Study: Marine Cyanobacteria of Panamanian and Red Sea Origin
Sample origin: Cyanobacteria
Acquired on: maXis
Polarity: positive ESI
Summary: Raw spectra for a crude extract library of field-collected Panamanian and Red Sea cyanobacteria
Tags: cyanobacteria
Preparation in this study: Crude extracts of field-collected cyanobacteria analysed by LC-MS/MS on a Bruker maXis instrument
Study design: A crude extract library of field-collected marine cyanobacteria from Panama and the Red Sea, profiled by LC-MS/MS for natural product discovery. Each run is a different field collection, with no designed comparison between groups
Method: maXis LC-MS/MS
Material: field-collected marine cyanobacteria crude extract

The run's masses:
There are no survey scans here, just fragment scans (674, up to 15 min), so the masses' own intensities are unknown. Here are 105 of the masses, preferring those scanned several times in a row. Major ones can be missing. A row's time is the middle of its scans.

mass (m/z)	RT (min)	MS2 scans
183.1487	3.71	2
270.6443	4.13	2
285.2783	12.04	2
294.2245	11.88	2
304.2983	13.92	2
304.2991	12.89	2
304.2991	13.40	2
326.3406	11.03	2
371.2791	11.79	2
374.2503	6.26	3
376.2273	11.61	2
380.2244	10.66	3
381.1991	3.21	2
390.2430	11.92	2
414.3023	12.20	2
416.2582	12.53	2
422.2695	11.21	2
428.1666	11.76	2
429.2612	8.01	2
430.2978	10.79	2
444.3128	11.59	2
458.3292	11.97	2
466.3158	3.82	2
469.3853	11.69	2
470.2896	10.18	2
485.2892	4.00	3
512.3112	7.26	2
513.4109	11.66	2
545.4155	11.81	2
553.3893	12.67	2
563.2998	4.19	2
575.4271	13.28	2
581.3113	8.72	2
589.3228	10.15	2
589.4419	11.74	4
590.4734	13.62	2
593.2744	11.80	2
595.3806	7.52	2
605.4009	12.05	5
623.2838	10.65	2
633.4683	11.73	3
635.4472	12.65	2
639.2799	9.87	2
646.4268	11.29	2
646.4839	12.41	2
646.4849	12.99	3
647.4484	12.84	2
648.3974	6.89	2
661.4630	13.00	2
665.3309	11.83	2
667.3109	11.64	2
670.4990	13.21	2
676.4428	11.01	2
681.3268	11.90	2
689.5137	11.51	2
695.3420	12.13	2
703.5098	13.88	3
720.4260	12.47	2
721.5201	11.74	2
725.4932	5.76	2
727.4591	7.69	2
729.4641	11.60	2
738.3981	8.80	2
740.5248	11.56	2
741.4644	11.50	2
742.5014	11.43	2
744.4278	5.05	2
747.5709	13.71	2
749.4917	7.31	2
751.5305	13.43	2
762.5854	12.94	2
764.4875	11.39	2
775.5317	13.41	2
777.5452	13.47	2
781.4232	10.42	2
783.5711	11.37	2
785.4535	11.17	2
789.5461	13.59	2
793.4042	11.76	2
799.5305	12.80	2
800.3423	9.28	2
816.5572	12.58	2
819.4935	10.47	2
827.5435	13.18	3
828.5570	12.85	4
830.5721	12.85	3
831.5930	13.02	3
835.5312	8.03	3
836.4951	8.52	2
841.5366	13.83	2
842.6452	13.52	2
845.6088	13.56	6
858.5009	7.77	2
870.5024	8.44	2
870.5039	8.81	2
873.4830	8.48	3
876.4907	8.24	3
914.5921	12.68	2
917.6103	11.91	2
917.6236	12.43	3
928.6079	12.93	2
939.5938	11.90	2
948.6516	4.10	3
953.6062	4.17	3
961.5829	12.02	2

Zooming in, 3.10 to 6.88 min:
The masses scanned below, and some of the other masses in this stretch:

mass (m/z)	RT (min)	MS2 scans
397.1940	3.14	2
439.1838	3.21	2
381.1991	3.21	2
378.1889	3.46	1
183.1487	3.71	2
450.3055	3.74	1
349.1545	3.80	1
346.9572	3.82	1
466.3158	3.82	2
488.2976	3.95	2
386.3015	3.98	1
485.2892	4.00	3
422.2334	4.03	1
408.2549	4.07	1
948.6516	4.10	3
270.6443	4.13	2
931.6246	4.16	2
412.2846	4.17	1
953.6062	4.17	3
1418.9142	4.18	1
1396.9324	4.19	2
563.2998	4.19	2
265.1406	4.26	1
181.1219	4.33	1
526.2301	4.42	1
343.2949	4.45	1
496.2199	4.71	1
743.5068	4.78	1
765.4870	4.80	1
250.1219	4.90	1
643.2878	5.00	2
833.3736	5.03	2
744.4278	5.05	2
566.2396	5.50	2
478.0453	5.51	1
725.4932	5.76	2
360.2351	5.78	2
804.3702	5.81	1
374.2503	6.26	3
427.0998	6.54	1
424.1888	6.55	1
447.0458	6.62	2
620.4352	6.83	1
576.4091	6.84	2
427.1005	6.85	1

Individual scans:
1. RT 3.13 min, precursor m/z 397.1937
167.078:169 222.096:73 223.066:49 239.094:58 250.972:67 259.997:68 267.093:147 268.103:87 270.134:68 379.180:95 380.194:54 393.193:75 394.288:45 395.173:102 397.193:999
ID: Tentative composition C17H30N2NaO7+. A better scan would help confirm this. (p = 0.77).
Peaks: 167.078 C6H12N2NaO2+; 222.096 C8H16NO6+ loss of C9H14NNaO; 239.094 C12H15O5+; 267.093 C10H16N2NaO5+ loss of C7H14O2; 379.180 C17H28N2NaO6+ loss of H2O; 397.193 C17H30N2NaO7+ (precursor)

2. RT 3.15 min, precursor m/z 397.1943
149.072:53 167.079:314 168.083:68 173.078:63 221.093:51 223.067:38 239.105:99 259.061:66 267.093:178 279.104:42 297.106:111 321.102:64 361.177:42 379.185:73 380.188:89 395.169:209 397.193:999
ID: Tentative composition C17H30N2NaO7+. (p = 0.79).
Peaks: 149.072 C8H9N2O+; 167.079 C6H12N2NaO2+; 173.078 C6H14NaO4+; 223.067 C8H12N2NaO4+ loss of C9H18O3; 267.093 C10H16N2NaO5+ loss of C7H14O2; 379.185 C17H28N2NaO6+ loss of H2O; 397.193 C17H30N2NaO7+ (precursor)

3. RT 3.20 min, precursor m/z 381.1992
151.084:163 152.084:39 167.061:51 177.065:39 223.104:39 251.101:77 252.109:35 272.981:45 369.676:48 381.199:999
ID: Tentative composition C17H30N2NaO6+. (p = 0.59).
Peaks: 151.084 C6H12N2NaO+; 167.061 C11H7N2+; 223.104 C9H16N2NaO3+ loss of C8H14O3; 251.101 C10H16N2NaO4+ loss of C7H14O2; 381.199 C17H30N2NaO6+ (precursor)

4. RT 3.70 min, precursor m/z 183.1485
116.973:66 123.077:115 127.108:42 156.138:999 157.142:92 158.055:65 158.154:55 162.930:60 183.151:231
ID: Tentative composition C10H19N2O+. (p = 0.57).
Peaks: 156.138 C9H18NO+ loss of HCN; 183.151 C10H19N2O+ (precursor)

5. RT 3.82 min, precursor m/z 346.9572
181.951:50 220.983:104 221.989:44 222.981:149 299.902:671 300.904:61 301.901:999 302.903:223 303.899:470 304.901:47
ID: Reads as inorganic or metal-containing ion. (p = 0.80)

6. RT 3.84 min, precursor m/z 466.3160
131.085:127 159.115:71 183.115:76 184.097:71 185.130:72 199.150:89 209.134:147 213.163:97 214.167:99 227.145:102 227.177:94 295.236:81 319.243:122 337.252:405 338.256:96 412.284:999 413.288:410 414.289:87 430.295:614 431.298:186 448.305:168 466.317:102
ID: Likely glycocholic acid, CC(CCC(=O)NCC(=O)O)C1CCC2C3C(O)CC4CC(O)CCC4(C)C3CC(O)C12C (C26H43NO6, [M+H]+). (p = 0.89).
Ranked candidates for C26H43NO6 [M+H]+: glycocholic acid, CC(CCC(=O)NCC(=O)O)C1CCC2C3C(O)CC4CC(O)CCC4(C)C3CC(O)C12C 0.89; none of these 0.11
Peaks: 131.085 C10H11+; 183.115 C14H15+; 184.097 C9H14NO3+; 185.130 C14H17+; 199.150 C15H19+; 209.134 C16H17+; 213.163 C16H21+; 227.145 C16H19O+; 227.177 C17H23+; 319.243 C24H31+; 337.252 C24H33O+; 412.284 C26H38NO3+ loss of 3 H2O; 430.295 C26H40NO4+ loss of 2 H2O; 448.305 C26H42NO5+ loss of H2O; 466.317 C26H44NO6+ (precursor)

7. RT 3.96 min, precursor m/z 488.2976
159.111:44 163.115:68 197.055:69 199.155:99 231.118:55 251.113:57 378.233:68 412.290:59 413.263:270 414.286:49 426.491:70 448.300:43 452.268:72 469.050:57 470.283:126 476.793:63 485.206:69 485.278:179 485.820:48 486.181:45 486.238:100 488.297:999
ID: Ion formula C26H43NNaO6+; adduct and structure open.

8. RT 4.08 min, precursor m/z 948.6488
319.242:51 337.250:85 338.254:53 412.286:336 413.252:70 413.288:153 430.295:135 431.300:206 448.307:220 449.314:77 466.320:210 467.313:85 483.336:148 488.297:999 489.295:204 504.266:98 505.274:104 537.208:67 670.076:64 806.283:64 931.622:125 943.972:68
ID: Tentative composition C52H90N3O12+. Another ion of the same compound would help confirm this. (p = 0.68).
Peaks: 319.242 C24H31+; 338.254 C16H36NO6+; 537.208 C25H33N2O11+; 931.622 C52H87N2O12+ loss of NH3

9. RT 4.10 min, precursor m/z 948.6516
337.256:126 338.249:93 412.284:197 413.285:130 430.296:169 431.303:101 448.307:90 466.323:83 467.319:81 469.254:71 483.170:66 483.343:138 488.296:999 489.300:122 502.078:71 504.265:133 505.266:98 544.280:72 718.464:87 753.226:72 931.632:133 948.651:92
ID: Tentative composition C52H90N3O12+. Another ion of the same compound would help confirm this. (p = 0.75).
Peaks: 338.249 C23H32NO+; 544.280 C26H42NO11+; 718.464 C39H64N3O9+; 931.632 C52H87N2O12+ loss of NH3; 948.651 C52H90N3O12+ (precursor)

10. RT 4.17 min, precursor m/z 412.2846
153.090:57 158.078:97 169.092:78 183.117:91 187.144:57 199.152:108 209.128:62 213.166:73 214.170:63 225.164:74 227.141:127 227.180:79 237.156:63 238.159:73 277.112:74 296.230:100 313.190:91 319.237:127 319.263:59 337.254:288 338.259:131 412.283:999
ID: Ion formula C26H38NO3+; adduct and structure open. (p = 0.93).
Peaks: 153.090 C9H13O2+; 183.117 C14H15+; 213.166 C16H21+ loss of C10H17NO3; 225.164 C17H21+ loss of C9H17NO3; 227.141 C16H19O+ loss of C10H19NO2; 227.180 C17H23+ loss of C9H15NO3; 238.159 C17H20N+ loss of C9H18O3; 319.263 C21H35O2+ loss of C5H3NO; 337.254 C24H33O+ loss of C2H5NO2; 412.283 C26H38NO3+ (precursor)

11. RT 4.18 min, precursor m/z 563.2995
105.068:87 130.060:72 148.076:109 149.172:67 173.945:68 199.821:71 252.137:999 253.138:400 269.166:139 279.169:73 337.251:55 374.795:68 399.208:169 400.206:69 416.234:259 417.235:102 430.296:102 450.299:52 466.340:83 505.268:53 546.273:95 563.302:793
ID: C35H39N4O3+; most likely C35H38N4O3 as [M+H]+. No structure assigned. A better scan would help confirm this. (p = 0.91).
Ranked candidates for C35H38N4O3 [M+H]+: O=C(NCCc1ccccc1)NCCc1ccccc1C(=O)NCCc1ccccc1C(=O)NCCc1ccccc1 0.33; NCCc1ccccc1C(=O)NCCc1ccccc1C(=O)NCCc1ccccc1C(=O)NCCc1ccccc1 (in silico) 0.04; none of these 0.63
Peaks: 105.068 C8H9+; 130.060 C4H8N3O2+; 148.076 C9H10NO+; 252.137 C17H18NO+; 269.166 C17H21N2O+; 279.169 C15H23N2O3+; 546.273 C35H36N3O3+ loss of NH3; 563.302 C35H39N4O3+ (precursor)

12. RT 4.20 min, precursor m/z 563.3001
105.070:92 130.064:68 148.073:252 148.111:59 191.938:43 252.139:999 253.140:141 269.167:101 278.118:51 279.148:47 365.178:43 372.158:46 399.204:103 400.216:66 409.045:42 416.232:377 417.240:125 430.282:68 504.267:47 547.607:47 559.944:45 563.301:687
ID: C35H39N4O3+; most likely C35H38N4O3 as [M+H]+. No structure assigned. (p = 0.93). Class: Benzene and substituted derivatives.
Ranked candidates for C35H38N4O3 [M+H]+: O=C(NCCc1ccccc1)NCCc1ccccc1C(=O)NCCc1ccccc1C(=O)NCCc1ccccc1 0.37; NCCc1ccccc1C(=O)NCCc1ccccc1C(=O)NCCc1ccccc1C(=O)NCCc1ccccc1 (in silico) 0.05; none of these 0.58
Peaks: 105.070 C8H9+; 130.064 C9H8N+; 148.073 C4H10N3O3+; 148.111 C10H14N+; 252.139 C17H18NO+; 269.167 C17H21N2O+; 278.118 C18H16NO2+; 365.178 C24H21N4+ loss of C11H18O3; 372.158 C24H22NO3+ loss of C11H17N3; 399.204 C26H27N2O2+ loss of C9H12N2O; 416.232 C26H30N3O2+ loss of C9H9NO; 417.240 C28H33O3+ loss of C7H6N4; 504.267 C33H34N3O2+ loss of C2H5NO; 563.301 C35H39N4O3+ (precursor)

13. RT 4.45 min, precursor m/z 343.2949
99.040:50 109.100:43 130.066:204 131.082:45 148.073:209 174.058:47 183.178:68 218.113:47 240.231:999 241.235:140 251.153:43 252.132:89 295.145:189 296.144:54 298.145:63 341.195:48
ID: Ion formula C19H39N2O3+; adduct and structure open. (p = 0.95).
Peaks: 109.100 C8H13+; 130.066 C9H8N+; 131.082 C5H11N2O2+; 240.231 C15H30NO+ loss of C4H9NO2

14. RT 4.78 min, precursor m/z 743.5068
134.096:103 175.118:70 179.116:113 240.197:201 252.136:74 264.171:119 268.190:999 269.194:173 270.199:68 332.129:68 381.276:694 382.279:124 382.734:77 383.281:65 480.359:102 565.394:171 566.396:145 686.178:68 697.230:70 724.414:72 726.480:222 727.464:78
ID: C40H67N6O7+; most likely C40H66N6O7 as [M+H]+. No structure assigned. (p = 0.74). Class: Carboxylic acids and derivatives.
Ranked candidates for C40H66N6O7 [M+H]+: Almiramide A, CC(=O)CCCCC(C)C(=O)N(C)C(C(=O)N(C)C(C(=O)NC(C(=O)N(C)C(C)C(=O)N(C)C(Cc1ccccc1)C(N)=O)C(C)C)C(C)C)C(C)C 0.22; none of these 0.78
Peaks: 134.096 C9H12N+; 175.118 C6H15N4O2+; 240.197 C14H26NO2+; 264.171 C14H22N3O2+; 332.129 C21H18NO3+; 726.480 C40H64N5O7+ loss of NH3

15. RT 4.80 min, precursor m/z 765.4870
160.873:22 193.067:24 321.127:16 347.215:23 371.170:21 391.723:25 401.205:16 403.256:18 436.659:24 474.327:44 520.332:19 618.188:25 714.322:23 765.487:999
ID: Appears at about the same time as scan 14, and together they fit one molecule, C40H66N6O7, as [M+H]+ there and [M+Na]+ here. So this ion is probably C40H66N6NaO7+.

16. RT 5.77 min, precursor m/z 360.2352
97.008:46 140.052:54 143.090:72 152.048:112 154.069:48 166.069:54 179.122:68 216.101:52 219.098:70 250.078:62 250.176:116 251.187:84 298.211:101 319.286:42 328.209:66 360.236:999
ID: Tentatively Curacin D, C=CCC(CCC=CC=CCCC=CC1CSC(C2CC2C)=N1)OC or a related isomer (C22H33NOS, [M+H]+).

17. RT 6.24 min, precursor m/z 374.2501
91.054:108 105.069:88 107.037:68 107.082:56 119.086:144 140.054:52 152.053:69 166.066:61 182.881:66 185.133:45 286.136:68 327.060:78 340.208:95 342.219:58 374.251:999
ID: Tentatively Curacin A, C=CCC(CCC(C)=CC=CCCC=CC1CSC(C2CC2C)=N1)OC (C23H35NOS, [M+H]+). (p = 0.70). Class: Steroids and steroid derivatives.
Ranked candidates for C23H35NOS [M+H]+: Curacin A, C=CCC(CCC(C)=CC=CCCC=CC1CSC(C2CC2C)=N1)OC 0.70; none of these 0.30
Peaks: 91.054 C7H7+; 105.069 C8H9+; 119.086 C9H11+; 140.054 C7H10NS+; 152.053 C8H10NS+; 166.066 C12H8N+; 185.133 C14H17+ loss of C9H19NOS; 340.208 C22H30NS+; 374.251 C23H36NOS+ (precursor)

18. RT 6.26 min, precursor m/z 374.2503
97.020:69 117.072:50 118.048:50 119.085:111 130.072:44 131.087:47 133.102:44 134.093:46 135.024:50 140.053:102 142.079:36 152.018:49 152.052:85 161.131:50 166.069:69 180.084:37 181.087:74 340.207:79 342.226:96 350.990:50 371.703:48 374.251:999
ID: Tentatively Curacin A, C=CCC(CCC(C)=CC=CCCC=CC1CSC(C2CC2C)=N1)OC (C23H35NOS, [M+H]+). (p = 0.67).
Ranked candidates for C23H35NOS [M+H]+: Curacin A, C=CCC(CCC(C)=CC=CCCC=CC1CSC(C2CC2C)=N1)OC 0.67; C=CCCC1=NC(C=CCCC=CC=C(C)CCC(CC=C)OC)CS1 0.05; none of these 0.28
Peaks: 117.072 C6H13S+; 119.085 C9H11+; 131.087 C10H11+; 133.102 C10H13+; 140.053 C7H10NS+; 152.018 C7H6NOS+; 152.052 C8H10NS+; 161.131 C12H17+; 166.069 C9H12NS+; 180.084 C10H14NS+ loss of C13H22O; 340.207 C22H30NS+; 342.226 C22H32NS+ loss of CH4O; 374.251 C23H36NOS+ (precursor)

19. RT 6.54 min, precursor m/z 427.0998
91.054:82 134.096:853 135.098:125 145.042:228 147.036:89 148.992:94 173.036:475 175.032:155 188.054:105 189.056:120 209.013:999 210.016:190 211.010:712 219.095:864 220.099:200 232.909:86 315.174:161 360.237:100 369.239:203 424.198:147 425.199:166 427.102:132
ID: Likely Dechlorobarbamide, COC(=CC(=O)N(C)C(Cc1ccccc1)c1nccs1)CC(C)C(Cl)Cl (C20H24Cl2N2O2S, [M+H]+). (p = 0.72). Class: Benzene and substituted derivatives.
Ranked candidates for C20H24Cl2N2O2S [M+H]+: Dechlorobarbamide, COC(=CC(=O)N(C)C(Cc1ccccc1)c1nccs1)CC(C)C(Cl)Cl 0.72; none of these 0.28
Peaks: 91.054 C7H7+ benzyl/tropylium; 134.096 C9H12N+; 188.054 C11H10NS+ (piece *C(Cc1ccccc1)c1nccs1); 427.102 C20H25Cl2N2O2S+ (precursor)

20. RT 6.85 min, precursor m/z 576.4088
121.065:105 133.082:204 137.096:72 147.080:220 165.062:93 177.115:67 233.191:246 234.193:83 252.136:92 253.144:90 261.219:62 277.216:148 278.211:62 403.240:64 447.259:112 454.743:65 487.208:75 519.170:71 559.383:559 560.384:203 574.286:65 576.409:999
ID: Tentative composition C30H58NO9+. A better scan would help confirm this. (p = 0.87).
Peaks: 121.065 C8H9O+; 137.096 C9H13O+; 147.080 C10H11O+; 233.191 C16H25O+; 253.144 C14H21O4+; 261.219 C18H29O+; 277.216 C18H29O2+; 278.211 C17H28NO2+; 447.259 C22H39O9+ loss of C8H19N; 559.383 C30H55O9+ loss of NH3; 576.409 C30H58NO9+ (precursor)

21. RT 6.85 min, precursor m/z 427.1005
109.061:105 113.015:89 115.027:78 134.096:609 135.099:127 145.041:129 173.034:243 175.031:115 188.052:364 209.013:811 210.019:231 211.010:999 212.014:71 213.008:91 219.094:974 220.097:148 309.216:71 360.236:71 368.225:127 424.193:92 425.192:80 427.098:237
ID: Likely Dechlorobarbamide, COC(=CC(=O)N(C)C(Cc1ccccc1)c1nccs1)CC(C)C(Cl)Cl (C20H24Cl2N2O2S, [M+H]+). (p = 0.73). Class: Benzene and substituted derivatives.
Ranked candidates for C20H24Cl2N2O2S [M+H]+: Dechlorobarbamide, COC(=CC(=O)N(C)C(Cc1ccccc1)c1nccs1)CC(C)C(Cl)Cl 0.73; none of these 0.27
Peaks: 113.015 C6H6Cl+; 134.096 C9H12N+; 213.008 C13H6ClO+; 427.098 C20H25Cl2N2O2S+ (precursor)

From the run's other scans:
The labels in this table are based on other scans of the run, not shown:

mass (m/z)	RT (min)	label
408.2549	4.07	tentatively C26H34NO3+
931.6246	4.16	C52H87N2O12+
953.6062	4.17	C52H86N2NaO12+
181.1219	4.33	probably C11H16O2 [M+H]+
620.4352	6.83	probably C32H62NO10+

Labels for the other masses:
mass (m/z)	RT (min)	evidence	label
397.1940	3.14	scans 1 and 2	tentatively C17H30N2NaO7+
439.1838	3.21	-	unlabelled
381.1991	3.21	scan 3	tentatively C17H30N2NaO6+
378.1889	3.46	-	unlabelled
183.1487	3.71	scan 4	tentatively C10H19N2O+
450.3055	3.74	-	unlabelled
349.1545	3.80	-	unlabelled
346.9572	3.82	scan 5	probably an inorganic or metal-containing ion
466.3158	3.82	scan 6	likely glycocholic acid, C26H43NO6 [M+H]+
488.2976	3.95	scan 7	probably C26H43NNaO6+
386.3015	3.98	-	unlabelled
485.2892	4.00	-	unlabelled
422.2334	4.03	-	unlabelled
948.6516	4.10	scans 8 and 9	tentatively C52H90N3O12+
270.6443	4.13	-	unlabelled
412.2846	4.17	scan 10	C26H38NO3+
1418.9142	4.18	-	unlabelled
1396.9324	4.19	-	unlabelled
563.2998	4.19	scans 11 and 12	probably C35H38N4O3 [M+H]+
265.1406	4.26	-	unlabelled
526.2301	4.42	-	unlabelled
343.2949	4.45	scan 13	C19H39N2O3+
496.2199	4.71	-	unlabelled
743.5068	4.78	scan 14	probably C40H66N6O7 [M+H]+
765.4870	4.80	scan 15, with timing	probably [M+Na]+ of the molecule that gives 743.5068 (C40H66N6O7)
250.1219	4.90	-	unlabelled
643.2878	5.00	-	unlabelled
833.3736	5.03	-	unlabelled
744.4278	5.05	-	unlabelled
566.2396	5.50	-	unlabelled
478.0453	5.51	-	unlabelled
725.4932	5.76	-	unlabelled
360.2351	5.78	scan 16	tentatively Curacin D or an isomer, C22H33NOS [M+H]+
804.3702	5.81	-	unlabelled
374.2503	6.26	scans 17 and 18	tentatively Curacin A, C23H35NOS [M+H]+
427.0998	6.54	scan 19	likely Dechlorobarbamide, C20H24Cl2N2O2S [M+H]+
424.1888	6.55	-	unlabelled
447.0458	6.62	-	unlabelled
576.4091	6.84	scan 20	tentatively C30H58NO9+
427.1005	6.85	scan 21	likely Dechlorobarbamide, C20H24Cl2N2O2S [M+H]+

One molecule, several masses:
- At 4.78 min, 2 masses probably come from one molecule, C40H66N6O7: 743.5068 [M+H]+ and 765.4870 [M+Na]+.